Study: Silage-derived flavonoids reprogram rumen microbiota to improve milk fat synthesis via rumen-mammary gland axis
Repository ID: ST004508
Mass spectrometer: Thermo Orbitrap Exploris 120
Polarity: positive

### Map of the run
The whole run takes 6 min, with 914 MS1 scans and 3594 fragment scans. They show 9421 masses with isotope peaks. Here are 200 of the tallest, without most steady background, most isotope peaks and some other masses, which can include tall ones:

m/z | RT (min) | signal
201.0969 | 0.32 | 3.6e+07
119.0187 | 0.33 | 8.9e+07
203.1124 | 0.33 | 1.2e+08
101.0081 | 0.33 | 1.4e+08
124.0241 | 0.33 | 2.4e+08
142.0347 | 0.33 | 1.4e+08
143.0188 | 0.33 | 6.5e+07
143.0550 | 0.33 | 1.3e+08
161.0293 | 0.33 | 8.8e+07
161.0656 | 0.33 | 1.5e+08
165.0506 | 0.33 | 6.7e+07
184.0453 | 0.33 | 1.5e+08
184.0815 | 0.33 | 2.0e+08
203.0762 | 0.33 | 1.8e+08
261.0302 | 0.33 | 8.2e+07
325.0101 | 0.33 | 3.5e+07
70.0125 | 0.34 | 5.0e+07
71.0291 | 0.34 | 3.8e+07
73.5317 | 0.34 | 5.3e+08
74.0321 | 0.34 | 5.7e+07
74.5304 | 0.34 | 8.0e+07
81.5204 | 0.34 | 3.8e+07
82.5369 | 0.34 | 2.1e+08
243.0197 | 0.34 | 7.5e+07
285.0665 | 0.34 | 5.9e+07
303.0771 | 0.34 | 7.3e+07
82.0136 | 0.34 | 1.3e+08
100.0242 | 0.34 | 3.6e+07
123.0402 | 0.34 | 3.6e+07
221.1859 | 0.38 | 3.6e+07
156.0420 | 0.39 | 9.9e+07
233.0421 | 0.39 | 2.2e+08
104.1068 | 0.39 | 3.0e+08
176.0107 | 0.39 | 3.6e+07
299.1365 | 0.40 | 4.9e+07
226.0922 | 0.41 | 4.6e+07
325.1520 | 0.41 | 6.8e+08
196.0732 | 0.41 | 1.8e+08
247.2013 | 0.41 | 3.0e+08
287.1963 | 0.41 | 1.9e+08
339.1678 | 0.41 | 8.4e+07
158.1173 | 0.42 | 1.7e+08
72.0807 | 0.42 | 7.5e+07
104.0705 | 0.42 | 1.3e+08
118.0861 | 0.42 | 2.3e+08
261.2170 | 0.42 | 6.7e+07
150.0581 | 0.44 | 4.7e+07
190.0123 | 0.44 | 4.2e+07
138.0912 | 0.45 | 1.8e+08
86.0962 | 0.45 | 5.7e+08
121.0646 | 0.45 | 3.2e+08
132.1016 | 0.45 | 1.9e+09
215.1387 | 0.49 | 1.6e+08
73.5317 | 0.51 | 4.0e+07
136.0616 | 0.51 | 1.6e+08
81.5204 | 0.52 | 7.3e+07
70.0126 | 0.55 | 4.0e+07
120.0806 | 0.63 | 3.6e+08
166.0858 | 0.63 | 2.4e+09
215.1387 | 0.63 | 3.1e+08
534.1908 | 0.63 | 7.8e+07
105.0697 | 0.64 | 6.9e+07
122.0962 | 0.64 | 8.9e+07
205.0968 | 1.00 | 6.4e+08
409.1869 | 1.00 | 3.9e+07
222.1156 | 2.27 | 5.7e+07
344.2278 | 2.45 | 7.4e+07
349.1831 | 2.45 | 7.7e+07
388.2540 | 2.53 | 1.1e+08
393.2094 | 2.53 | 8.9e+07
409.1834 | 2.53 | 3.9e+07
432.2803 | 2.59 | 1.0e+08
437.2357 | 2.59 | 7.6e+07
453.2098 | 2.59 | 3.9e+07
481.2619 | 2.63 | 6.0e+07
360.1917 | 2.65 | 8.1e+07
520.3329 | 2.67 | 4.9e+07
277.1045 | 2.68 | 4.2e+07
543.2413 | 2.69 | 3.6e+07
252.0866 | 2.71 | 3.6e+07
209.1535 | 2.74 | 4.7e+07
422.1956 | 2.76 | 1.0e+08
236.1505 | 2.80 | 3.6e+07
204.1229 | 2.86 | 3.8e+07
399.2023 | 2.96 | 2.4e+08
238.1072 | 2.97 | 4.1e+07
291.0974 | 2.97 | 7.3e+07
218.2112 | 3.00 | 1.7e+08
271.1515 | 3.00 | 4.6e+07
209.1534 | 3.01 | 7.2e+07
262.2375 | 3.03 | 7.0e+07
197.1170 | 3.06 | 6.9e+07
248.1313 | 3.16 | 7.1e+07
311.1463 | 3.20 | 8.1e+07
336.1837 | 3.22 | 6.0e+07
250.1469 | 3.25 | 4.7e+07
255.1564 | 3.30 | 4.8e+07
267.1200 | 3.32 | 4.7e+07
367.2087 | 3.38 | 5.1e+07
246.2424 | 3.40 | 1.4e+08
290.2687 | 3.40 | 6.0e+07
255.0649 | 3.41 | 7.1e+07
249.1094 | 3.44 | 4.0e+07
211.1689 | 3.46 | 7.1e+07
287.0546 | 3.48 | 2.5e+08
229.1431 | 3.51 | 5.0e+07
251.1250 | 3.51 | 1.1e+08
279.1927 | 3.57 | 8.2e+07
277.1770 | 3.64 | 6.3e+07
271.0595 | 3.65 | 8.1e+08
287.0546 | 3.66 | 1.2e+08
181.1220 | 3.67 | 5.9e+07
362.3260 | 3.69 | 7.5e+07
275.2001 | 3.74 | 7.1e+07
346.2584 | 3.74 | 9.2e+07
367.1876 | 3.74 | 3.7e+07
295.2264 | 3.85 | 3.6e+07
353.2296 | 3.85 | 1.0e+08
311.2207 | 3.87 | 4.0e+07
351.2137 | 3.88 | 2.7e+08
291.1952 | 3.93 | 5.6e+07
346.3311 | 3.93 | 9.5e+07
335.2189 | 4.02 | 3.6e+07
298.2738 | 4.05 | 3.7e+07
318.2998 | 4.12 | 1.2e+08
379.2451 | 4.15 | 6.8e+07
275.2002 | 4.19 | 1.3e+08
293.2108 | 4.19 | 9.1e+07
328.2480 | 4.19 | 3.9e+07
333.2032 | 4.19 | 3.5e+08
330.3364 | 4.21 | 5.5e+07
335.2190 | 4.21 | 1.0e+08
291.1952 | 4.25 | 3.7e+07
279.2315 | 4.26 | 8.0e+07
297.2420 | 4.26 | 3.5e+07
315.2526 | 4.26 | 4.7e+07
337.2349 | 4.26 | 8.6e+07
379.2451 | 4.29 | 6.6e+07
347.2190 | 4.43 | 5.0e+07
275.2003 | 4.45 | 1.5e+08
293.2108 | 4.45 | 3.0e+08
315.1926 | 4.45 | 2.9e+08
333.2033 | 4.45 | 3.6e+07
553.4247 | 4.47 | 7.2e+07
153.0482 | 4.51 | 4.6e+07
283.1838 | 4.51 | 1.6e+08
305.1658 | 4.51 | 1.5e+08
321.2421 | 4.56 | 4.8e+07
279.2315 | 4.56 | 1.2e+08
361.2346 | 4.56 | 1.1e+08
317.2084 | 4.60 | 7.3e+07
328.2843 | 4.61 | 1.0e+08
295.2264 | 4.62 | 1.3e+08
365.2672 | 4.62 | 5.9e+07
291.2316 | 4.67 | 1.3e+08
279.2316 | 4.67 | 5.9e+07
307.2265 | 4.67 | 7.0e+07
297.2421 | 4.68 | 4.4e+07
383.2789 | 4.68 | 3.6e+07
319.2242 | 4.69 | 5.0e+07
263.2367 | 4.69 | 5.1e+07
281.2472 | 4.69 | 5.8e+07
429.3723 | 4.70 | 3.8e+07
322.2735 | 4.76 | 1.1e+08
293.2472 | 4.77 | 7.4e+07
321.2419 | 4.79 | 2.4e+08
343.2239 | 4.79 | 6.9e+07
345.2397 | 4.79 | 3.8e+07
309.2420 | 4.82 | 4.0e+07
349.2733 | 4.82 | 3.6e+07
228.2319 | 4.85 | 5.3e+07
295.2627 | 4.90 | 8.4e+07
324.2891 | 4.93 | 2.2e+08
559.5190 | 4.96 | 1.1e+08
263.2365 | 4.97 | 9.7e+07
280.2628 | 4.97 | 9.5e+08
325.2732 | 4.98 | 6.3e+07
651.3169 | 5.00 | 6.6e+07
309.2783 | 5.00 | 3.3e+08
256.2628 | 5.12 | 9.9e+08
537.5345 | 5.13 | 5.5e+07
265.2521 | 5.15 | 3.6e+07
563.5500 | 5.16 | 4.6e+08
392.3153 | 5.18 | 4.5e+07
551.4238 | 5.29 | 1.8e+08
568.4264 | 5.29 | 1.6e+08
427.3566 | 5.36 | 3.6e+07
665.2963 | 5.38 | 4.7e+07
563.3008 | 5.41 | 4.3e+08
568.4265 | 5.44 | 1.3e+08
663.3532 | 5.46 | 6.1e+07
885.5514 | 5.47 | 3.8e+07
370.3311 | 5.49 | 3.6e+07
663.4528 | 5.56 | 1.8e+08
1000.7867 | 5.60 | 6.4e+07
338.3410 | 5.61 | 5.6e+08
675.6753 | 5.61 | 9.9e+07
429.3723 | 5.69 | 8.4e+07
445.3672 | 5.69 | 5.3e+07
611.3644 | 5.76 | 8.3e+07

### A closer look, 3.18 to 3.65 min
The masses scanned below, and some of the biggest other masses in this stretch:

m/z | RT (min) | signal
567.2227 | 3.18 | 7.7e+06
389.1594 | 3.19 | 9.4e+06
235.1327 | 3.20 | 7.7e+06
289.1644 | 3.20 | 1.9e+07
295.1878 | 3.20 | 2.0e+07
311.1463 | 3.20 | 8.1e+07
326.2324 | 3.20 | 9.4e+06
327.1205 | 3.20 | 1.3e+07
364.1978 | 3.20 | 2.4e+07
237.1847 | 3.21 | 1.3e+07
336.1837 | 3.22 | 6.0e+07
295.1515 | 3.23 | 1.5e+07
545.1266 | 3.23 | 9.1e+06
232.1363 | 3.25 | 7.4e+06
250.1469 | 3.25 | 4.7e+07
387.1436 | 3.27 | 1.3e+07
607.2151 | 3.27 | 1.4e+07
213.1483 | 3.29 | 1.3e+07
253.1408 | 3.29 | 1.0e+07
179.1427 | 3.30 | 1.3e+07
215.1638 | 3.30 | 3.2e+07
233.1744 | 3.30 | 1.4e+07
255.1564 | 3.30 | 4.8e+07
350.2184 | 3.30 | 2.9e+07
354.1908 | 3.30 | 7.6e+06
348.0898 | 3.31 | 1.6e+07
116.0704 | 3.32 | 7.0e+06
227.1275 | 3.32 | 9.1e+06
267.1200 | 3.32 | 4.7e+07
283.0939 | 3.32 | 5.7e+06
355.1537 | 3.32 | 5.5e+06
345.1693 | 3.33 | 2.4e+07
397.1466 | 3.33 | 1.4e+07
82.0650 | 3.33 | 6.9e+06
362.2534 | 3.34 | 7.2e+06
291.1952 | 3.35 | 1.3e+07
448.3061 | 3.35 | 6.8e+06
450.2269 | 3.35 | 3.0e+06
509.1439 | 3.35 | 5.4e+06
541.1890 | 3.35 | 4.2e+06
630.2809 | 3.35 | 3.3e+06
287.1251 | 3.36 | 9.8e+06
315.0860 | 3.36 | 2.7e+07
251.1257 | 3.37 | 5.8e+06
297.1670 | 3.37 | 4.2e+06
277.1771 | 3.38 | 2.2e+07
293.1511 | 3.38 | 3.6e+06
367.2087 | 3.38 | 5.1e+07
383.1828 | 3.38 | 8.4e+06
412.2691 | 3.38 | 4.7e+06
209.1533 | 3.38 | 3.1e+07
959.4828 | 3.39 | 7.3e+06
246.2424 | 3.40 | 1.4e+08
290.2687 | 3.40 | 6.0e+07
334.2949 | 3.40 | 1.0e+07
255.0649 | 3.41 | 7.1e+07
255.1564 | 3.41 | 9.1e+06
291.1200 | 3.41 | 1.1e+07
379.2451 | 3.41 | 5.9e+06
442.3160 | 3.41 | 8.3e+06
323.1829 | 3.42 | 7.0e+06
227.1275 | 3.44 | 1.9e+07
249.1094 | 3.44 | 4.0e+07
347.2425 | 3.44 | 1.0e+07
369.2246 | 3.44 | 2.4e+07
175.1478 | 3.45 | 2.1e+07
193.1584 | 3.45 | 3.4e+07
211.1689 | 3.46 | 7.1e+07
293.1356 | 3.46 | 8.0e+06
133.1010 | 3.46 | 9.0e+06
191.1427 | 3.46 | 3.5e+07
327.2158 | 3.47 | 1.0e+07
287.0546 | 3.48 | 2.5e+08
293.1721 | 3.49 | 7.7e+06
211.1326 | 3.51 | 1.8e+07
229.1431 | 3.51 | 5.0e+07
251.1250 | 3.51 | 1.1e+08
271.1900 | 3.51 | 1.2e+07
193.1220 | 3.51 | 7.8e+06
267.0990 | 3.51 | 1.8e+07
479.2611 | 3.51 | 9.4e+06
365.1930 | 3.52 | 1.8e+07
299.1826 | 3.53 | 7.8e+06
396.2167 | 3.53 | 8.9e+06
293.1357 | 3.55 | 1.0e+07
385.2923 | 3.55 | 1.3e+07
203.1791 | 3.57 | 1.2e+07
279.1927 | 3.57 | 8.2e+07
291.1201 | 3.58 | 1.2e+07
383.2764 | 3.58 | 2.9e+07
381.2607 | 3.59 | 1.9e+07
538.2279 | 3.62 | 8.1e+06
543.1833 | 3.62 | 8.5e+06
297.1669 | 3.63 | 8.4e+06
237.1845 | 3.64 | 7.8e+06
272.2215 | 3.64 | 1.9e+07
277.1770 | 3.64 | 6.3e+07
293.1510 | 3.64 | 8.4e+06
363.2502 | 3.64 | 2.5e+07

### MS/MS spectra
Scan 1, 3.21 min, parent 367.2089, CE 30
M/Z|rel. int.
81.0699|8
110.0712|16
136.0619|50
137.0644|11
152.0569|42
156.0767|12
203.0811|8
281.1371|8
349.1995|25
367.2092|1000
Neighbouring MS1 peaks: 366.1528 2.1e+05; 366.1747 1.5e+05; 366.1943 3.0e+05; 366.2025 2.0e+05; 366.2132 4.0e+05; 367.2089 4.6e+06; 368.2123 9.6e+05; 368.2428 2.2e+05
Mass differences fit H2O to 349.1995. By mass alone: 156.0767 C6H10N3O2+, 136.0619 C5H6N5+, 110.0712 C5H8N3+, 81.0699 C6H9+. Commonly read as 136.0619 (protonated adenine), 110.0712 (histidine immonium), though other structures fit. Formula: undetermined. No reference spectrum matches.

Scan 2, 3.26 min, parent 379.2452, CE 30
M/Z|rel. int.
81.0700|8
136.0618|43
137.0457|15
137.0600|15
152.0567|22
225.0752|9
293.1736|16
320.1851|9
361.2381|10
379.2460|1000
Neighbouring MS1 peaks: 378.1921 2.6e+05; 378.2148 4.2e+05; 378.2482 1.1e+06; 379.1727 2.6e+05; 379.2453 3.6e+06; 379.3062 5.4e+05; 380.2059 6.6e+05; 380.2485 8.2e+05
By mass alone: 137.0600 C8H9O2+, 137.0457 C5H5N4O+, 136.0618 C5H6N5+, 81.0700 C6H9+. Commonly read as 136.0618 (protonated adenine), though other structures fit. Formula: undetermined. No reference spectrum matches.

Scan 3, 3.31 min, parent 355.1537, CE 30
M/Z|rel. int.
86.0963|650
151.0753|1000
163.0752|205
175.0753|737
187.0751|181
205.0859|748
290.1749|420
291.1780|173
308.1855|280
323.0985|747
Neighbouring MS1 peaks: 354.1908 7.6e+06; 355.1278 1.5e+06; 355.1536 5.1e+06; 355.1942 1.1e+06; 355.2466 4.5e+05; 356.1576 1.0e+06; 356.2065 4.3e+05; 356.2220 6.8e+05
By mass alone: 151.0753 C9H11O2+, 86.0963 C5H12N+. Commonly read as 86.0963 (leucine or isoleucine immonium), though other structures fit. Formula: undetermined. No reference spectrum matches.

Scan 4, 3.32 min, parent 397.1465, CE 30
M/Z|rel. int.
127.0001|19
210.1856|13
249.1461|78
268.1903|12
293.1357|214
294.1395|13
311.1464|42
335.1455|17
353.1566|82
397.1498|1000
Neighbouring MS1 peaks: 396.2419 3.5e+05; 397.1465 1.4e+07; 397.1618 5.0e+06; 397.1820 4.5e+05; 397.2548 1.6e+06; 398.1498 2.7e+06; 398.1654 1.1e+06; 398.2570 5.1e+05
Mass differences fit CO2 to 353.1566, C3H2O3 to 311.1464. Tentative formulas, best first: C17H26NaO9+ 0.52. Top candidate: [M+Na]+ of C17H26O9. Assuming C17H26NaO9+: fragment formulas: 353.1566 C16H26NaO7+, 335.1455 C16H24NaO6+, 311.1464 C14H24NaO6+, 293.1357 C14H22NaO5+, 249.1461 C13H22NaO3+, 127.0001 C3H4NaO4+. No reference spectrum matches.

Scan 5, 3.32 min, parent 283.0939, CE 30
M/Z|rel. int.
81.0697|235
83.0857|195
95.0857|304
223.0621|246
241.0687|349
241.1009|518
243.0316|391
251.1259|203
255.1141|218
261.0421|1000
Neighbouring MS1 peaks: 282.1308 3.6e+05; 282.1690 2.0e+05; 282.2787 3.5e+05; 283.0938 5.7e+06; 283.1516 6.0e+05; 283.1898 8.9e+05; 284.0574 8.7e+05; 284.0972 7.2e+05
By mass alone: 95.0857 C7H11+, 83.0857 C6H11+, 81.0697 C6H9+. Formula: undetermined. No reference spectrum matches.

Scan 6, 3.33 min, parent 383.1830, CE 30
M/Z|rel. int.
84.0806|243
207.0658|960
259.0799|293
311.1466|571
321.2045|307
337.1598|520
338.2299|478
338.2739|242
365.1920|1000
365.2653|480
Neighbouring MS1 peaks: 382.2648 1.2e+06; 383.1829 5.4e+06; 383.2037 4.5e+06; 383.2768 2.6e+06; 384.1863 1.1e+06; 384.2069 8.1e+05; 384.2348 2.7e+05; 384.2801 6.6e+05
By mass alone: 84.0806 C5H10N+. Commonly read as 84.0806 (lysine or pipecolate immonium), though other structures fit. Formula: undetermined. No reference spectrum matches. The spectrum may be mixed.

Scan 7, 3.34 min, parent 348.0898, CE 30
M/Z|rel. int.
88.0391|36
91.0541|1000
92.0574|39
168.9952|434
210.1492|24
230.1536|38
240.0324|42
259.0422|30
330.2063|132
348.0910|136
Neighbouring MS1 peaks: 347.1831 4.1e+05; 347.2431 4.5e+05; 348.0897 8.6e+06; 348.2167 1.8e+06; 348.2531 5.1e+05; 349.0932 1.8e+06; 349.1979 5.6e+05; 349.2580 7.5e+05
Tentative formulas, best first: C17H18NO5S+ 0.76. Top candidate: [M+H]+ of C17H17NO5S. Assuming C17H18NO5S+: fragments: 240.0324 C10H10NO4S+, 168.9952 C7H5O3S+, 91.0541 C7H7+. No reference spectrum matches.

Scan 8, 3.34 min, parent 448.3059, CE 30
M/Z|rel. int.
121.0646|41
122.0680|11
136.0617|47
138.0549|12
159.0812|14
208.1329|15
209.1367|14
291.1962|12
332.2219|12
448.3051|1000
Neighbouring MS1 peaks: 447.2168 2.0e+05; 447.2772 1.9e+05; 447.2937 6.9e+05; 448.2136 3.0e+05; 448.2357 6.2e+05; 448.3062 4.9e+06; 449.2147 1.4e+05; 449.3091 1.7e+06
By mass alone: 138.0549 C7H8NO2+, 136.0617 C5H6N5+, 121.0646 C8H9O+. Commonly read as 136.0617 (protonated adenine), though other structures fit. Formula: undetermined. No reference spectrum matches.

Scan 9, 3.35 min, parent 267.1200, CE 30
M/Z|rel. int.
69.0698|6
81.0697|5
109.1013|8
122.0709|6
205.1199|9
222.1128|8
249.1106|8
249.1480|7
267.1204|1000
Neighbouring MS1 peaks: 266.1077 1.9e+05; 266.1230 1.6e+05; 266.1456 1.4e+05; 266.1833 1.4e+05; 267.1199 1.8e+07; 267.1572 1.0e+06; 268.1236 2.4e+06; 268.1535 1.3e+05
Tentative composition C12H20NaO5+. This scan alone may not settle the call.
Fragment ions:
- 69.0698: C5H9+
- 81.0697: C6H9+
- 109.1013: C8H13+
- 205.1199: C11H18NaO2+ (CH2O3 lost)
- 267.1204: precursor
Possible structures for C12H20O5 [M+Na]+ (probability):
- Phomolide G, CCCC1CC(O)C(O)C=CC(O)CC(=O)O1 (0.20)
- other (0.80)

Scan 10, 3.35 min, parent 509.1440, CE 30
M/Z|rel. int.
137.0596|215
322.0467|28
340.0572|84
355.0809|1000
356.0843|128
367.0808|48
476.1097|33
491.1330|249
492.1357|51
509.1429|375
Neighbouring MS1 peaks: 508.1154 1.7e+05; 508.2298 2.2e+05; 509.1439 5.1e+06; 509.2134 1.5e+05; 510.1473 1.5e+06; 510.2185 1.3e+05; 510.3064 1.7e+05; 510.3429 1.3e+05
Ion C27H25O10+, likely [M+H]+ of C27H24O10; structure open.
Fragment ions:
- 137.0596: C8H9O2+
- 355.0809: C19H15O7+
- 367.0808: C20H15O7+
- 491.1330: C27H23O9+ (H2O lost)
- 509.1429: precursor
Possible structures for C27H24O10 [M+H]+ (probability):
- COc1cc(C2c3c(cc(OC)c(O)c3OC)-c3oc4cc(O)cc(O)c4c(=O)c3C2CO)ccc1O (0.15)
- other (0.85)

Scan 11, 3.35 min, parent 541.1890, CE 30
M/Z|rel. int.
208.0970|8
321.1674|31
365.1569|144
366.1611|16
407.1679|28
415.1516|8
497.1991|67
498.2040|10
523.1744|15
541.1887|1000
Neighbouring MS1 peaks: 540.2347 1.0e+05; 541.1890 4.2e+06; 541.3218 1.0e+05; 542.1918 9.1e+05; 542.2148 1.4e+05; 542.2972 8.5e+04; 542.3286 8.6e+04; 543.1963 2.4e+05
Ion C23H34NaO13+, likely [M+Na]+ of C23H34O13; structure open. Another ion of the same compound would help confirm this.
Fragment ions:
- 321.1674: C16H26NaO5+
- 365.1569: C17H26NaO7+
- 407.1679: C19H28NaO8+
- 497.1991: C22H34NaO11+ (CO2 lost)
- 541.1887: precursor

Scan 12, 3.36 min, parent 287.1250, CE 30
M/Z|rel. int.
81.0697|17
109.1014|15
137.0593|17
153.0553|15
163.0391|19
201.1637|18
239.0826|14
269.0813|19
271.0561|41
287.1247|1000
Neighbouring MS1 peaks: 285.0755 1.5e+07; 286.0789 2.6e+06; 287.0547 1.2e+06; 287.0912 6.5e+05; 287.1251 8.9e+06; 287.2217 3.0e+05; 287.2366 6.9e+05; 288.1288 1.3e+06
By mass alone: 109.1014 C8H13+, 81.0697 C6H9+. Formula: undetermined. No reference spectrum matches.

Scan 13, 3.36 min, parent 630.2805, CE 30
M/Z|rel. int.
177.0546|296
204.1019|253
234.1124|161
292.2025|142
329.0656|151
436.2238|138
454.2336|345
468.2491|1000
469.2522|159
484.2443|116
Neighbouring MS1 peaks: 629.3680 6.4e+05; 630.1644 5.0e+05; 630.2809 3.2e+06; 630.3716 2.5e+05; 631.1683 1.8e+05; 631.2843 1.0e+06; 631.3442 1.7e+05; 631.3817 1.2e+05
[M+H]+ of C35H39N3O8; a weak lead is COc1cc(C=CC(=O)NCCCN(CCCCNC(=O)C=Cc2ccc(O)cc2)C(=O)C=Cc2ccc(O)c(O)c2)ccc1O or something close to it. Likely class: Cinnamic acids and derivatives.
Fragment ions:
- 177.0546: C10H9O3+
- 204.1019: C12H14NO2+
- 234.1124: C13H16NO3+
- 292.2025: C16H26N3O2+
- 329.0656: C17H13O7+
- 436.2238: C25H30N3O4+
- 454.2336: C25H32N3O5+
- 468.2491: C26H34N3O5+
- 484.2443: C26H34N3O6+

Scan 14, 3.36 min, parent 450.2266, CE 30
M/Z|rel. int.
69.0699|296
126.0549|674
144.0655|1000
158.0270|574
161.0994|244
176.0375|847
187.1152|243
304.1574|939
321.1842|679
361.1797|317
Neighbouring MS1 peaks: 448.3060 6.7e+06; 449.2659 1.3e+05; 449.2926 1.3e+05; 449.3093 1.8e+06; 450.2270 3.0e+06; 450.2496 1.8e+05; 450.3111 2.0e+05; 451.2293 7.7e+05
Ion C19H36N3O7S+, likely [M+H]+ of C19H35N3O7S; structure open.
Fragment ions:
- 69.0699: C5H9+
- 126.0549: C6H8NO2+
- 144.0655: C6H10NO3+
- 158.0270: C6H8NO2S+
- 161.0994: C8H17OS+
- 176.0375: C6H10NO3S+
- 187.1152: C10H19OS+
- 304.1574: C14H26NO4S+
- 321.1842: C14H29N2O4S+
- 361.1797: C16H29N2O5S+ (C3H7NO2 lost)

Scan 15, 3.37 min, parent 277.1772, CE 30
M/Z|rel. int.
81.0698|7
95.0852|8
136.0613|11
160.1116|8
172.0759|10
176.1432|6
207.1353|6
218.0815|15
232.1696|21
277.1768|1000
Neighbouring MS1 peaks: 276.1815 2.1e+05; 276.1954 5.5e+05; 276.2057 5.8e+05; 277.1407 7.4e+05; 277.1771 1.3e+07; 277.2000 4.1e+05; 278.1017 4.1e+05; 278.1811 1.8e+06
Tentative composition C15H26NaO3+. This scan alone may not settle the call.

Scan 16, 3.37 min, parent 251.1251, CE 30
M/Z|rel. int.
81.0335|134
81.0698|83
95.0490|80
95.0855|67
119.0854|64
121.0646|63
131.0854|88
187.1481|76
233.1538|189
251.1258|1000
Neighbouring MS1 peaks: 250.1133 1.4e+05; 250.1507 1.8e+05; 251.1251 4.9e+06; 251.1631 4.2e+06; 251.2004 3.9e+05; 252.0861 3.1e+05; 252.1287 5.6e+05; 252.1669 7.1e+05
By mass alone: 95.0855 C7H11+, 95.0490 C6H7O+, 81.0698 C6H9+, 81.0335 C5H5O+. Formula: undetermined. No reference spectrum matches. The spectrum may be mixed.

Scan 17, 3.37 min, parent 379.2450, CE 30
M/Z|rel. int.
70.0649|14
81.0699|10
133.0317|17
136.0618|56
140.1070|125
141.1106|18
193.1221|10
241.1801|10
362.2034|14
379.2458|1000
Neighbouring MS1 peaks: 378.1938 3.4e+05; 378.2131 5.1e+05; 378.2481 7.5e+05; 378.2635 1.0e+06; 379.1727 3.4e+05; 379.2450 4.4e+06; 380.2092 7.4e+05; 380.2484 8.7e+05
By mass alone: 140.1070 C8H14NO+, 136.0618 C5H6N5+, 81.0699 C6H9+, 70.0649 C4H8N+. Commonly read as 136.0618 (protonated adenine), though other structures fit. Tentative formulas, best first: C18H31N6O3+ 0.30. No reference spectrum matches.

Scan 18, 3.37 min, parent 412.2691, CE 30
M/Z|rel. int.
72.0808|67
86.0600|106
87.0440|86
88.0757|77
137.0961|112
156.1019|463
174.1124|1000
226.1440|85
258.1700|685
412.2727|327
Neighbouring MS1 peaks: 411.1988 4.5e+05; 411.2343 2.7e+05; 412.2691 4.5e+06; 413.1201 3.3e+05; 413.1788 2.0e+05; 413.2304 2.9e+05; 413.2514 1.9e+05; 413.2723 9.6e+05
Tentative formulas, best first: C22H38NO6+ 0.87. Assuming C22H38NO6+: assigned ions: 258.1700 C13H24NO4+, 226.1440 C12H20NO3+, 174.1124 C8H16NO3+, 156.1019 C8H14NO2+, 137.0961 C9H13O+, 87.0440 C4H7O2+. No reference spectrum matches.

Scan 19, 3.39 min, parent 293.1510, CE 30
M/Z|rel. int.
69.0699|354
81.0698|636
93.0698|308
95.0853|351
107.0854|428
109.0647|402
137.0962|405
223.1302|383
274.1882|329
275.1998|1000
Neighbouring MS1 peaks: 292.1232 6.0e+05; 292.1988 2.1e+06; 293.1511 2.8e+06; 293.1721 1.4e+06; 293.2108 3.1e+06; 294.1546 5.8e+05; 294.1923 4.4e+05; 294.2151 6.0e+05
The ion is C15H26KO3+. Another ion of the same compound would help confirm this. The spectrum may be mixed.
Fragment ions:
- 69.0699: C5H9+
- 81.0698: C6H9+
- 93.0698: C7H9+
- 95.0853: C7H11+
- 107.0854: C8H11+
- 109.0647: C7H9O+
- 137.0962: C9H13O+

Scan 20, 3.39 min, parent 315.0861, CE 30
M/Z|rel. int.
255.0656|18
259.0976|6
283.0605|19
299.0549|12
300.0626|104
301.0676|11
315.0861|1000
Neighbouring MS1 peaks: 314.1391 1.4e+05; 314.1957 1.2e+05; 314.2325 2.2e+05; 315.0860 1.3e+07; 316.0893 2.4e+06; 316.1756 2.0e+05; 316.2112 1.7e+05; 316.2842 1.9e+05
Ion C17H15O6+, likely [M+H]+ of C17H14O6; structure open. Likely class: Isoflavonoids.
Fragment ions:
- 255.0656: C15H11O4+ (C2H4O2 lost)
- 283.0605: C16H11O5+ (CH4O lost)
- 299.0549: C16H11O6+ (CH4 lost)
- 300.0626: C16H12O6+•
- 315.0861: precursor
Possible structures for C17H14O6 [M+H]+ (probability):
- 7,3'-Di-O-methylorobol, COc1cc(O)c2c(=O)c(-c3ccc(O)c(OC)c3)coc2c1 (0.21)
- Odoratin, COc1ccc(-c2coc3cc(O)c(OC)cc3c2=O)cc1O (0.08)
- other (0.71)

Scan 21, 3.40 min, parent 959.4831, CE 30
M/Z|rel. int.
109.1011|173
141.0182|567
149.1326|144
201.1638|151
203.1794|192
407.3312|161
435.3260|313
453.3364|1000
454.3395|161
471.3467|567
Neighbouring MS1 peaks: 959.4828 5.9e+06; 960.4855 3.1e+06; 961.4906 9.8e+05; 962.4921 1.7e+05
[M+H]+ of C47H74O20; a weak lead is CC1(C)CCC2(C(=O)OC3OC(CO)C(O)C(O)C3O)CCC3(C)C(=CCC4C5(C)CC(O)C(OC6OC(C(=O)O)C(O)C(OC7OCC(O)C(O)C7O)C6O)C(C)(CO)C5CCC43C)C2C1 or something close to it.
Fragment ions:
- 109.1011: C8H13+
- 141.0182: C6H5O4+
- 149.1326: C11H17+
- 201.1638: C15H21+
- 203.1794: C15H23+
- 407.3312: C29H43O+
- 435.3260: C30H43O2+
- 453.3364: C30H45O3+
- 471.3467: C30H47O4+
Possible structures for C47H74O20 [M+H]+ (probability):
- CC1(C)CCC2(C(=O)OC3OC(CO)C(O)C(O)C3O)CCC3(C)C(=CCC4C5(C)CC(O)C(OC6OC(C(=O)O)C(O)C(OC7OCC(O)C(O)C7O)C6O)C(C)(CO)C5CCC43C)C2C1 (0.10)
- other (0.90)

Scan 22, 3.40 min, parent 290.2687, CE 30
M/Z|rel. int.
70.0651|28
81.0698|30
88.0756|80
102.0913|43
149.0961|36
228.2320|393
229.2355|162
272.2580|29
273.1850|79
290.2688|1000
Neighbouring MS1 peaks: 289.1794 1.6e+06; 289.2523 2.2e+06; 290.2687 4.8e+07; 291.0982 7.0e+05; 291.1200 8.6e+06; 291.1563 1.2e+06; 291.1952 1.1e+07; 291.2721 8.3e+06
[M+H]+ of C16H35NO3; a weak lead is 2-[decyl-[2-(2-hydroxyethoxy)ethyl]amino]ethanol, CCCCCCCCCCN(CCO)CCOCCO or something close to it.
Fragment ions:
- 70.0651: C4H8N+
- 81.0698: C6H9+
- 88.0756: C4H10NO+
- 102.0913: C5H12NO+
- 228.2320: C14H30NO+ (C2H6O2 lost)
- 272.2580: C16H34NO2+ (H2O lost)
- 290.2688: precursor

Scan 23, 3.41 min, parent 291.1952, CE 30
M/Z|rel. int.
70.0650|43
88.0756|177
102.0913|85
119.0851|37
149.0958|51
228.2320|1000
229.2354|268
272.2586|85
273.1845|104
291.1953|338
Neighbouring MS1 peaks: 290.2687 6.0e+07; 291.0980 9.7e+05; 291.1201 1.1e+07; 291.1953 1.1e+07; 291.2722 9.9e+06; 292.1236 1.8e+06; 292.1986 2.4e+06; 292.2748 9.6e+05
Tentative composition C18H27O3+. The spectrum may be mixed.

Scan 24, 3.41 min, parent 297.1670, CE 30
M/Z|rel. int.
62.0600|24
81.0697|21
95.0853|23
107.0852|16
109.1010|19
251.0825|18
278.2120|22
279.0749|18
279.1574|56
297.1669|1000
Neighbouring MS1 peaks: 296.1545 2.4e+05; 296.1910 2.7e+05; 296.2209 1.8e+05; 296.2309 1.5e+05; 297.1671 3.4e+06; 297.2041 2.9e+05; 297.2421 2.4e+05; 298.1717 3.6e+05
Mass differences fit H2O to 279.1574. By mass alone: 109.1010 C8H13+, 107.0852 C8H11+, 95.0853 C7H11+, 81.0697 C6H9+, 62.0600 C2H8NO+. Formula: undetermined. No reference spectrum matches.

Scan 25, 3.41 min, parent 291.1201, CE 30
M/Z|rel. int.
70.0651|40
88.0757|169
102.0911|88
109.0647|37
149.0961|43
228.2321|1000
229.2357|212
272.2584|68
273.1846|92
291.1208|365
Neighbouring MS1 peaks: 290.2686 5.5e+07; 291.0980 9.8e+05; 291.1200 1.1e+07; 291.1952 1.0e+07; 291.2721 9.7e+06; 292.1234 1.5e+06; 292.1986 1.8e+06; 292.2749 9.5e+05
Tentative composition C14H20NaO5+. This scan alone may not settle the call. The spectrum may be mixed.

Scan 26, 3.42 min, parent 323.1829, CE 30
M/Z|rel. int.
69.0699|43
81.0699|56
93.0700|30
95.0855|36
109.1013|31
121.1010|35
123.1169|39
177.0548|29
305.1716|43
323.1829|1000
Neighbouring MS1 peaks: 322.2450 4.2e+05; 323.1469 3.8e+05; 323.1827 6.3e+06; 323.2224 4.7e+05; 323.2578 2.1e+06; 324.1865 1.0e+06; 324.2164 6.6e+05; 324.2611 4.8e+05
Ion C16H28NaO5+, likely [M+Na]+ of C16H28O5; structure open.
Fragment ions:
- 69.0699: C5H9+
- 81.0699: C6H9+
- 93.0700: C7H9+
- 95.0855: C7H11+
- 109.1013: C8H13+
- 121.1010: C9H13+
- 123.1169: C9H15+
- 305.1716: C16H26NaO4+ (H2O lost)
- 323.1829: precursor

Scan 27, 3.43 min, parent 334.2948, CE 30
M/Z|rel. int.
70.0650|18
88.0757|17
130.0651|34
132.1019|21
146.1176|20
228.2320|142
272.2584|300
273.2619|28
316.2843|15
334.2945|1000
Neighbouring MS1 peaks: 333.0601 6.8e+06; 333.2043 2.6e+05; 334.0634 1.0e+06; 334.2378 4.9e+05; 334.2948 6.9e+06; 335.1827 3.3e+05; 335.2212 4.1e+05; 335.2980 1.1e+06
Likely 2-[2-[decyl-[2-(2-hydroxyethoxy)ethyl]amino]ethoxy]ethanol, CCCCCCCCCCN(CCOCCO)CCOCCO or a close isomer (C18H39NO4, [M+H]+). Likely class: Organonitrogen compounds.
Fragment ions:
- 70.0650: C4H8N+
- 88.0757: C4H10NO+
- 132.1019: C6H14NO2+
- 146.1176: C7H16NO2+
- 228.2320: C14H30NO+
- 272.2584: C16H34NO2+ (C2H6O2 lost)
- 316.2843: C18H38NO3+ (H2O lost)
- 334.2945: precursor

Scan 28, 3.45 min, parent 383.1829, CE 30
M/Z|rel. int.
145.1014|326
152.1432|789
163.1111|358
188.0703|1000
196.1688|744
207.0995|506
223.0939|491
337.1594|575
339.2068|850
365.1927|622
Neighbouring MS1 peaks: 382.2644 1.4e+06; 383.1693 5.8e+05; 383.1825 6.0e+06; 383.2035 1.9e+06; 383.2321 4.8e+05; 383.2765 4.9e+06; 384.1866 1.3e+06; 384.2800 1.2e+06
The ion is C18H32KO6+. Another ion of the same compound would help confirm this. The spectrum may be mixed.

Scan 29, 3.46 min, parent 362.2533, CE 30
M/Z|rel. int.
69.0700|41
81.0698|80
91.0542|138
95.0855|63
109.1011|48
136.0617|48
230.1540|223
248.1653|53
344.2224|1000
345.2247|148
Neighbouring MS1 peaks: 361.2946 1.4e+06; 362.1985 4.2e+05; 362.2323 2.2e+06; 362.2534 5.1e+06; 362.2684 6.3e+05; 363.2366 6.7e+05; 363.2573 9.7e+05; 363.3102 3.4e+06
Appears at about the same time as scan 28, and together they fit one molecule, C18H32O6, as [M+K]+ there and [M+NH4]+ here. So this ion is probably C18H36NO6+.

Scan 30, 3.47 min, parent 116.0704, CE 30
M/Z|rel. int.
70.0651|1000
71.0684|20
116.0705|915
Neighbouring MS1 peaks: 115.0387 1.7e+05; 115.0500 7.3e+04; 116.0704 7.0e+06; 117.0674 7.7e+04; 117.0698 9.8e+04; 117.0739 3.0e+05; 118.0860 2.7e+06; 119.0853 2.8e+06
C5H9NO2, seen as [M+H]+; assigned to Proline, O=C(O)C1CCCN1. Likely class: Carboxylic acids and derivatives.
Fragment ions:
- 70.0651: C4H8N+ pyrrolinium (proline/pyrrolidine immonium)
- 116.0705: precursor
Possible structures for C5H9NO2 [M+H]+ (probability):
- Proline, O=C(O)C1CCCN1 (0.92)
- other (0.08)

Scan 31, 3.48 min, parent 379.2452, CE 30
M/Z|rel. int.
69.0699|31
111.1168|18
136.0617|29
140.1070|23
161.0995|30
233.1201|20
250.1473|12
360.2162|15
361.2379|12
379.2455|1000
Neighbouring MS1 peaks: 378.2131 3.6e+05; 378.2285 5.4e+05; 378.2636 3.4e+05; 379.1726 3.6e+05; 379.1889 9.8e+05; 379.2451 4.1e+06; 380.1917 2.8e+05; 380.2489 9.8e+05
By mass alone: 140.1070 C8H14NO+, 136.0617 C5H6N5+, 111.1168 C8H15+, 69.0699 C5H9+. Commonly read as 136.0617 (protonated adenine), though other structures fit. Formula: undetermined. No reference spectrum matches.

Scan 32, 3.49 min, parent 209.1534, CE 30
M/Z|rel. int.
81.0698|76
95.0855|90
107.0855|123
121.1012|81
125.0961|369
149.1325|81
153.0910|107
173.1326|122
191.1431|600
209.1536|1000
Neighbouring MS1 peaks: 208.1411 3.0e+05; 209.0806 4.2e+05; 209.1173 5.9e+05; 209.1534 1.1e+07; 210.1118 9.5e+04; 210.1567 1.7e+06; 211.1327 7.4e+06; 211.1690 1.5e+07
The ion is C13H21O2+.
Fragment ions:
- 81.0698: C6H9+
- 95.0855: C7H11+
- 107.0855: C8H11+
- 121.1012: C9H13+ (C4H8O2 lost)
- 125.0961: C8H13O+ (C5H8O lost)
- 149.1325: C11H17+ (C2H4O2 lost)
- 153.0910: C9H13O2+ (C4H8 lost)
- 173.1326: C13H17+ (2 H2O lost)
- 191.1431: C13H19O+ (H2O lost)
- 209.1536: precursor

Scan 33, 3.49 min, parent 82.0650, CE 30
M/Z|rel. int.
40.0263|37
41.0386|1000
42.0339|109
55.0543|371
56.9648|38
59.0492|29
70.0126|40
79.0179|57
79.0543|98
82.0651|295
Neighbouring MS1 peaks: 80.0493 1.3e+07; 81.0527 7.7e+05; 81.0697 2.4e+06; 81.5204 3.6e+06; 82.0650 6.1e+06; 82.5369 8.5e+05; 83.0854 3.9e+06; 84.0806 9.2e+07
The ion is C5H8N+.
Fragment ions:
- 41.0386: C3H5+ (C2H3N lost)
- 42.0339: C2H4N+ (C3H4 lost)
- 55.0543: C4H7+ (HCN lost)
- 82.0651: precursor

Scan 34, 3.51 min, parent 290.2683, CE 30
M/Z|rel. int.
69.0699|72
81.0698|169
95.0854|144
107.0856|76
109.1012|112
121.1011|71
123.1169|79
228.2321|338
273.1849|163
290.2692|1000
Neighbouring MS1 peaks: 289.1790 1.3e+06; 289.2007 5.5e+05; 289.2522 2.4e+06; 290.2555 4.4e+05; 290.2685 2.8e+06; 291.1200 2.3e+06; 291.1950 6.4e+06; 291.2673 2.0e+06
Tentative composition C16H36NO3+.
Fragment ions:
- 69.0699: C5H9+
- 81.0698: C6H9+
- 95.0854: C7H11+
- 107.0856: C8H11+
- 109.1012: C8H13+
- 121.1011: C9H13+
- 123.1169: C9H15+
- 228.2321: C14H30NO+ (C2H6O2 lost)
- 290.2692: precursor

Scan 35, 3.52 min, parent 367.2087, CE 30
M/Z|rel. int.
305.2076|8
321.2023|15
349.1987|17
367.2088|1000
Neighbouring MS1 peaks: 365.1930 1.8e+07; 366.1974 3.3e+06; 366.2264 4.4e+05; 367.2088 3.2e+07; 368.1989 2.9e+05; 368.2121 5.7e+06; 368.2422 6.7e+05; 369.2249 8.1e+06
Comes out with scan 28, and together they fit one molecule, C18H32O6, as [M+K]+ there and [M+Na]+ here. So this ion is probably C18H32NaO6+.
Fragment ions:
- 305.2076: C17H30NaO3+ (CH2O3 lost)
- 349.1987: C18H30NaO5+ (H2O lost)
- 367.2088: precursor

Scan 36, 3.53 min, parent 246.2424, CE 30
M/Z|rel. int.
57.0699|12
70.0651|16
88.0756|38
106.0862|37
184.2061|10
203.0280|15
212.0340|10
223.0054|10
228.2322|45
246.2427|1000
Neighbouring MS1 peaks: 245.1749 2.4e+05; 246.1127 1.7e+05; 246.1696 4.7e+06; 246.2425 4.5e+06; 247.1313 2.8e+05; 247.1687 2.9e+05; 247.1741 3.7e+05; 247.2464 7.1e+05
The ion is C14H32NO2+.
Fragment ions:
- 57.0699: C4H9+
- 184.2061: C12H26N+ (C2H6O2 lost)
- 228.2322: C14H30NO+ (H2O lost)
- 246.2427: precursor

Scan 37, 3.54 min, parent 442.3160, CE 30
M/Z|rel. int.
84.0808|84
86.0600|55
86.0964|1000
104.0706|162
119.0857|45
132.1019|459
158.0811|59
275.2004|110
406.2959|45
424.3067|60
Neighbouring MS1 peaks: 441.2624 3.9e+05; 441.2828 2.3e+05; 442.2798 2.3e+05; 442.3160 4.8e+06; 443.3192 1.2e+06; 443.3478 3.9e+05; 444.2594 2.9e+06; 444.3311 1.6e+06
Ion C24H44NO6+, likely [M+H]+ of C24H43NO6; structure open. Likely class: Carboxylic acids and derivatives.
Fragment ions:
- 84.0808: C5H10N+
- 86.0600: C4H8NO+
- 86.0964: C5H12N+
- 104.0706: C4H10NO2+
- 119.0857: C9H11+
- 132.1019: C6H14NO2+
- 158.0811: C7H12NO3+
- 406.2959: C24H40NO4+ (2 H2O lost)
- 424.3067: C24H42NO5+ (H2O lost)

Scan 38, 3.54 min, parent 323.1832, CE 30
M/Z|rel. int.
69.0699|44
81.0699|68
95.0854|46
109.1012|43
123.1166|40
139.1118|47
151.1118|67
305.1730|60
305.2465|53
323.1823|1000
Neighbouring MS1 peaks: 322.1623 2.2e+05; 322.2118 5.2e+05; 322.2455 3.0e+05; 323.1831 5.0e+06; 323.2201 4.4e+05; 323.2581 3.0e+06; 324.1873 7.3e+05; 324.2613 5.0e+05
Ion C16H28NaO5+, likely [M+Na]+ of C16H28O5; structure open.
Fragment ions:
- 69.0699: C5H9+
- 81.0699: C6H9+
- 95.0854: C7H11+
- 109.1012: C8H13+
- 123.1166: C9H15+
- 139.1118: C9H15O+
- 151.1118: C10H15O+
- 305.1730: C16H26NaO4+ (H2O lost)
- 323.1823: precursor

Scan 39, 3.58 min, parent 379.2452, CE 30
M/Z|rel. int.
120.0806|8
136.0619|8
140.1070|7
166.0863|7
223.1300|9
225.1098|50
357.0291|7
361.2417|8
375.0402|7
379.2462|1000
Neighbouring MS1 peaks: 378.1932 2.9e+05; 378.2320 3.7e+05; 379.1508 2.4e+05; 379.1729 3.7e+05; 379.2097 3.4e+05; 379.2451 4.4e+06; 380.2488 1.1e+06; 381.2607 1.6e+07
By mass alone: 166.0863 C9H12NO2+, 140.1070 C8H14NO+, 136.0619 C5H6N5+, 120.0806 C8H10N+. Commonly read as 136.0619 (protonated adenine), 120.0806 (phenylalanine immonium), though other structures fit. Tentative formulas, best first: C18H31N6O3+ 0.21. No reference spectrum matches.

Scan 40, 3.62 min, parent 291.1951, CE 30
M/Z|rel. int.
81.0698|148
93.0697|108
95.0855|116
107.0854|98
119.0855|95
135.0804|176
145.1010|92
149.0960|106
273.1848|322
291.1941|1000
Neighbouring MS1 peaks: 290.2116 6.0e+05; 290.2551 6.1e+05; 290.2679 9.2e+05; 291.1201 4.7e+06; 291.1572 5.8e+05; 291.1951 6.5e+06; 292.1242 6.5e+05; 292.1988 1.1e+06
The ion is C18H27O3+. May be an in-source fragment.
Fragment ions:
- 81.0698: C6H9+
- 93.0697: C7H9+
- 95.0855: C7H11+
- 107.0854: C8H11+
- 119.0855: C9H11+
- 135.0804: C9H11O+
- 145.1010: C11H13+
- 149.0960: C10H13O+
- 273.1848: C18H25O2+ (H2O lost)
- 291.1941: precursor

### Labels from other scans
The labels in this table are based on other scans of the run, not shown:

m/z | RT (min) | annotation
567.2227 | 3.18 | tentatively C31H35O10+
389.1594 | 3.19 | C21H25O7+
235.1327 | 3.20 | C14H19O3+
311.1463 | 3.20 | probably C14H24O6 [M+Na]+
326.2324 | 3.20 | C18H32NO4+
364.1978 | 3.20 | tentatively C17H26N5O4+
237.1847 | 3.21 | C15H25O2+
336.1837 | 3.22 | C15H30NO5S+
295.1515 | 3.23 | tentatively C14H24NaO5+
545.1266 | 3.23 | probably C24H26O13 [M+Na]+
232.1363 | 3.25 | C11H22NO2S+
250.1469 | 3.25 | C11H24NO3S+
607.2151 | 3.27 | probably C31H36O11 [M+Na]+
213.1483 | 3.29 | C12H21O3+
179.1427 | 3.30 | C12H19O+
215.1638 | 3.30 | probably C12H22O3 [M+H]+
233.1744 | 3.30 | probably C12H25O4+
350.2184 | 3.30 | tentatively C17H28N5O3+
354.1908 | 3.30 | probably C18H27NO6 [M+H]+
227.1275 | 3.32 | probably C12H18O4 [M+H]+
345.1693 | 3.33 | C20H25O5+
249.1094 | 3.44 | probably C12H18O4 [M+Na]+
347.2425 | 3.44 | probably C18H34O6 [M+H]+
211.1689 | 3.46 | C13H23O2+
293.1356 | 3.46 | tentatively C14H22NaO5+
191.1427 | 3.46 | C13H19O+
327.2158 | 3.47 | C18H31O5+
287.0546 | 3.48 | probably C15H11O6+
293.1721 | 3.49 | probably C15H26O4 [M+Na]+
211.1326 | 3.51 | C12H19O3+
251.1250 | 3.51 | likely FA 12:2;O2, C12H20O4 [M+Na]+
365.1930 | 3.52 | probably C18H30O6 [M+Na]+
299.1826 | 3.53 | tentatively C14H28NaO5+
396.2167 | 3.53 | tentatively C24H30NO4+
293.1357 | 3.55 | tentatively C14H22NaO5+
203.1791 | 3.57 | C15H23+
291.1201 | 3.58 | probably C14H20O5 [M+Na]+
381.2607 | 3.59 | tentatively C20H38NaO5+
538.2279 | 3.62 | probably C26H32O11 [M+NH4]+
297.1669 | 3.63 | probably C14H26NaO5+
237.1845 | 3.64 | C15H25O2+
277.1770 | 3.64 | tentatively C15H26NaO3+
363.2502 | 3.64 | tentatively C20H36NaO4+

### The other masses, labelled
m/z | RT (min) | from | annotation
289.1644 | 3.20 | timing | probably [M+H]+ of the molecule that gives 311.1463 (C14H24O6)
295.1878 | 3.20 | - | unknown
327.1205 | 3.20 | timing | probably [M+K]+ of the molecule that gives 311.1463 (C14H24O6)
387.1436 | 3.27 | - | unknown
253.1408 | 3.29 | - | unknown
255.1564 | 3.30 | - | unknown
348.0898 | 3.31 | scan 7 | unknown
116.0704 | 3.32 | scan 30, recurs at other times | Proline, C5H9NO2 [M+H]+ (perhaps background, or a peak's tail)
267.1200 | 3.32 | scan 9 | tentatively C12H20NaO5+
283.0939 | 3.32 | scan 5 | unknown
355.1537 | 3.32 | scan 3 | unknown
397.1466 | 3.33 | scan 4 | unknown
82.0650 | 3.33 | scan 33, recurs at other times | C5H8N+ (perhaps background, or a peak's tail)
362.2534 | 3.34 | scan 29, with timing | probably [M+NH4]+ of the molecule that gives 367.2087 (C18H32O6)
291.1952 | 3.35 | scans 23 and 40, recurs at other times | tentatively C18H27O3+ (the spectrum may be mixed) (perhaps background, or a peak's tail)
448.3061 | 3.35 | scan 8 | unknown
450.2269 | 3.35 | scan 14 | probably C19H35N3O7S [M+H]+
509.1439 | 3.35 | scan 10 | probably C27H24O10 [M+H]+
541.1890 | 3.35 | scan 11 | probably C23H34O13 [M+Na]+
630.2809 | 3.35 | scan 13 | tentatively COc1cc(C=CC(=O)NCCCN(CCCCNC(=O)C=Cc2ccc(O)cc2)C(=O)C=Cc2ccc(O)c(O)c2)ccc1O or an isomer, C35H39N3O8 [M+H]+
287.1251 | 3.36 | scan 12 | unknown
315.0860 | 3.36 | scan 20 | probably C17H14O6 [M+H]+
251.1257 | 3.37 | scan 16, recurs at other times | unknown (perhaps background, or a peak's tail)
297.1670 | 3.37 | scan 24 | unknown
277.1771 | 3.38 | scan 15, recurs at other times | tentatively C15H26NaO3+ (perhaps background, or a peak's tail)
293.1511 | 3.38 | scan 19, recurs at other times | probably C15H26KO3+ (the spectrum may be mixed) (perhaps background, or a peak's tail)
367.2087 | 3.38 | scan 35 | probably C18H32O6 [M+Na]+
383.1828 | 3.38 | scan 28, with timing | probably [M+K]+ of the molecule that gives 367.2087 (C18H32O6)
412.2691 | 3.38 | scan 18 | unknown
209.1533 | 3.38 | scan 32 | C13H21O2+
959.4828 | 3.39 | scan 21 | tentatively CC1(C)CCC2(C(=O)OC3OC(CO)C(O)C(O)C3O)CCC3(C)C(=CCC4C5(C)CC(O)C(OC6OC(C(=O)O)C(O)C(OC7OCC(O)C(O)C7O)C6O)C(C)(CO)C5CCC43C)C2C1 or an isomer, C47H74O20 [M+H]+
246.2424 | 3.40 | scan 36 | C14H32NO2+
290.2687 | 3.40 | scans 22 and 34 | tentatively 2-[decyl-[2-(2-hydroxyethoxy)ethyl]amino]ethanol or an isomer, C16H35NO3 [M+H]+, usually a lab contaminant
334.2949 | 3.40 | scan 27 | likely 2-[2-[decyl-[2-(2-hydroxyethoxy)ethyl]amino]ethoxy]ethanol or an isomer, C18H39NO4 [M+H]+, usually a lab contaminant
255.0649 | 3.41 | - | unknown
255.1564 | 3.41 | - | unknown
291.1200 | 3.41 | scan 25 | tentatively C14H20NaO5+ (the spectrum may be mixed)
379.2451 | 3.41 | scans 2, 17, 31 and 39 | unknown
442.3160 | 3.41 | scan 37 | probably C24H43NO6 [M+H]+
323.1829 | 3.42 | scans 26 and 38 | probably C16H28O5 [M+Na]+
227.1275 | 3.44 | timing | probably [M+H]+ of the molecule that gives 249.1094 (C12H18O4)
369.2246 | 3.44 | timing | probably [M+Na]+ of the molecule that gives 347.2425 (C18H34O6)
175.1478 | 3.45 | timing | probably [M+H-2H2O]+ of the molecule that gives 211.1689 (C13H22O2)
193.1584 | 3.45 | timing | probably [M+H-H2O]+ of the molecule that gives 211.1689 (C13H22O2)
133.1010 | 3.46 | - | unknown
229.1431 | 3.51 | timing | probably [M+H]+ of the molecule that gives 251.1250 (likely FA 12:2;O2)
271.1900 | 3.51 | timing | probably [M+H]+ of the molecule that gives 293.1721 (C15H26O4)
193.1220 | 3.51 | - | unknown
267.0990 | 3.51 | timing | probably [M+K]+ of the molecule that gives 251.1250 (likely FA 12:2;O2)
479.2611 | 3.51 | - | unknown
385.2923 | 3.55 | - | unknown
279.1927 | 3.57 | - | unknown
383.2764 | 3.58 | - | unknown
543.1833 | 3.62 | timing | probably [M+Na]+ of the molecule that gives 538.2279 (C26H32O11)
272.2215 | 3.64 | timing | probably [M+NH4]+ of the molecule that gives 277.1770 (tentatively C15H26O3)
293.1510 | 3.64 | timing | probably [M+K]+ of the molecule that gives 277.1770 (tentatively C15H26O3)

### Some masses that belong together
- At 3.20 min, 3 masses probably come from one molecule, C14H24O6: 311.1463 [M+Na]+, 289.1644 [M+H]+ and 327.1205 [M+K]+.
- At 3.38 min, 3 masses probably come from one molecule, C18H32O6: 367.2087 [M+Na]+, 362.2534 [M+NH4]+ and 383.1828 [M+K]+.
- At 3.44 min, 2 masses probably come from one molecule, C12H18O4: 249.1094 [M+Na]+ and 227.1275 [M+H]+.
- At 3.44 min, 2 masses probably come from one molecule, C18H34O6: 347.2425 [M+H]+ and 369.2246 [M+Na]+.
- At 3.46 min, 3 masses probably come from one molecule, C13H22O2: 211.1689 [M+H]+, 193.1584 [M+H-H2O]+ and 175.1478 [M+H-2H2O]+.
- At 3.49 min, 2 masses probably come from one molecule, C15H26O4: 293.1721 [M+Na]+ and 271.1900 [M+H]+.
- At 3.51 min, 3 masses probably come from one molecule, likely FA 12:2;O2 (C12H20O4): 251.1250 [M+Na]+, 229.1431 [M+H]+ and 267.0990 [M+K]+.
- At 3.62 min, 2 masses probably come from one molecule, C26H32O11: 538.2279 [M+NH4]+ and 543.1833 [M+Na]+.
- At 3.64 min, 3 masses probably come from one molecule, C15H26O3: 277.1770 [M+Na]+, 272.2215 [M+NH4]+ and 293.1510 [M+K]+.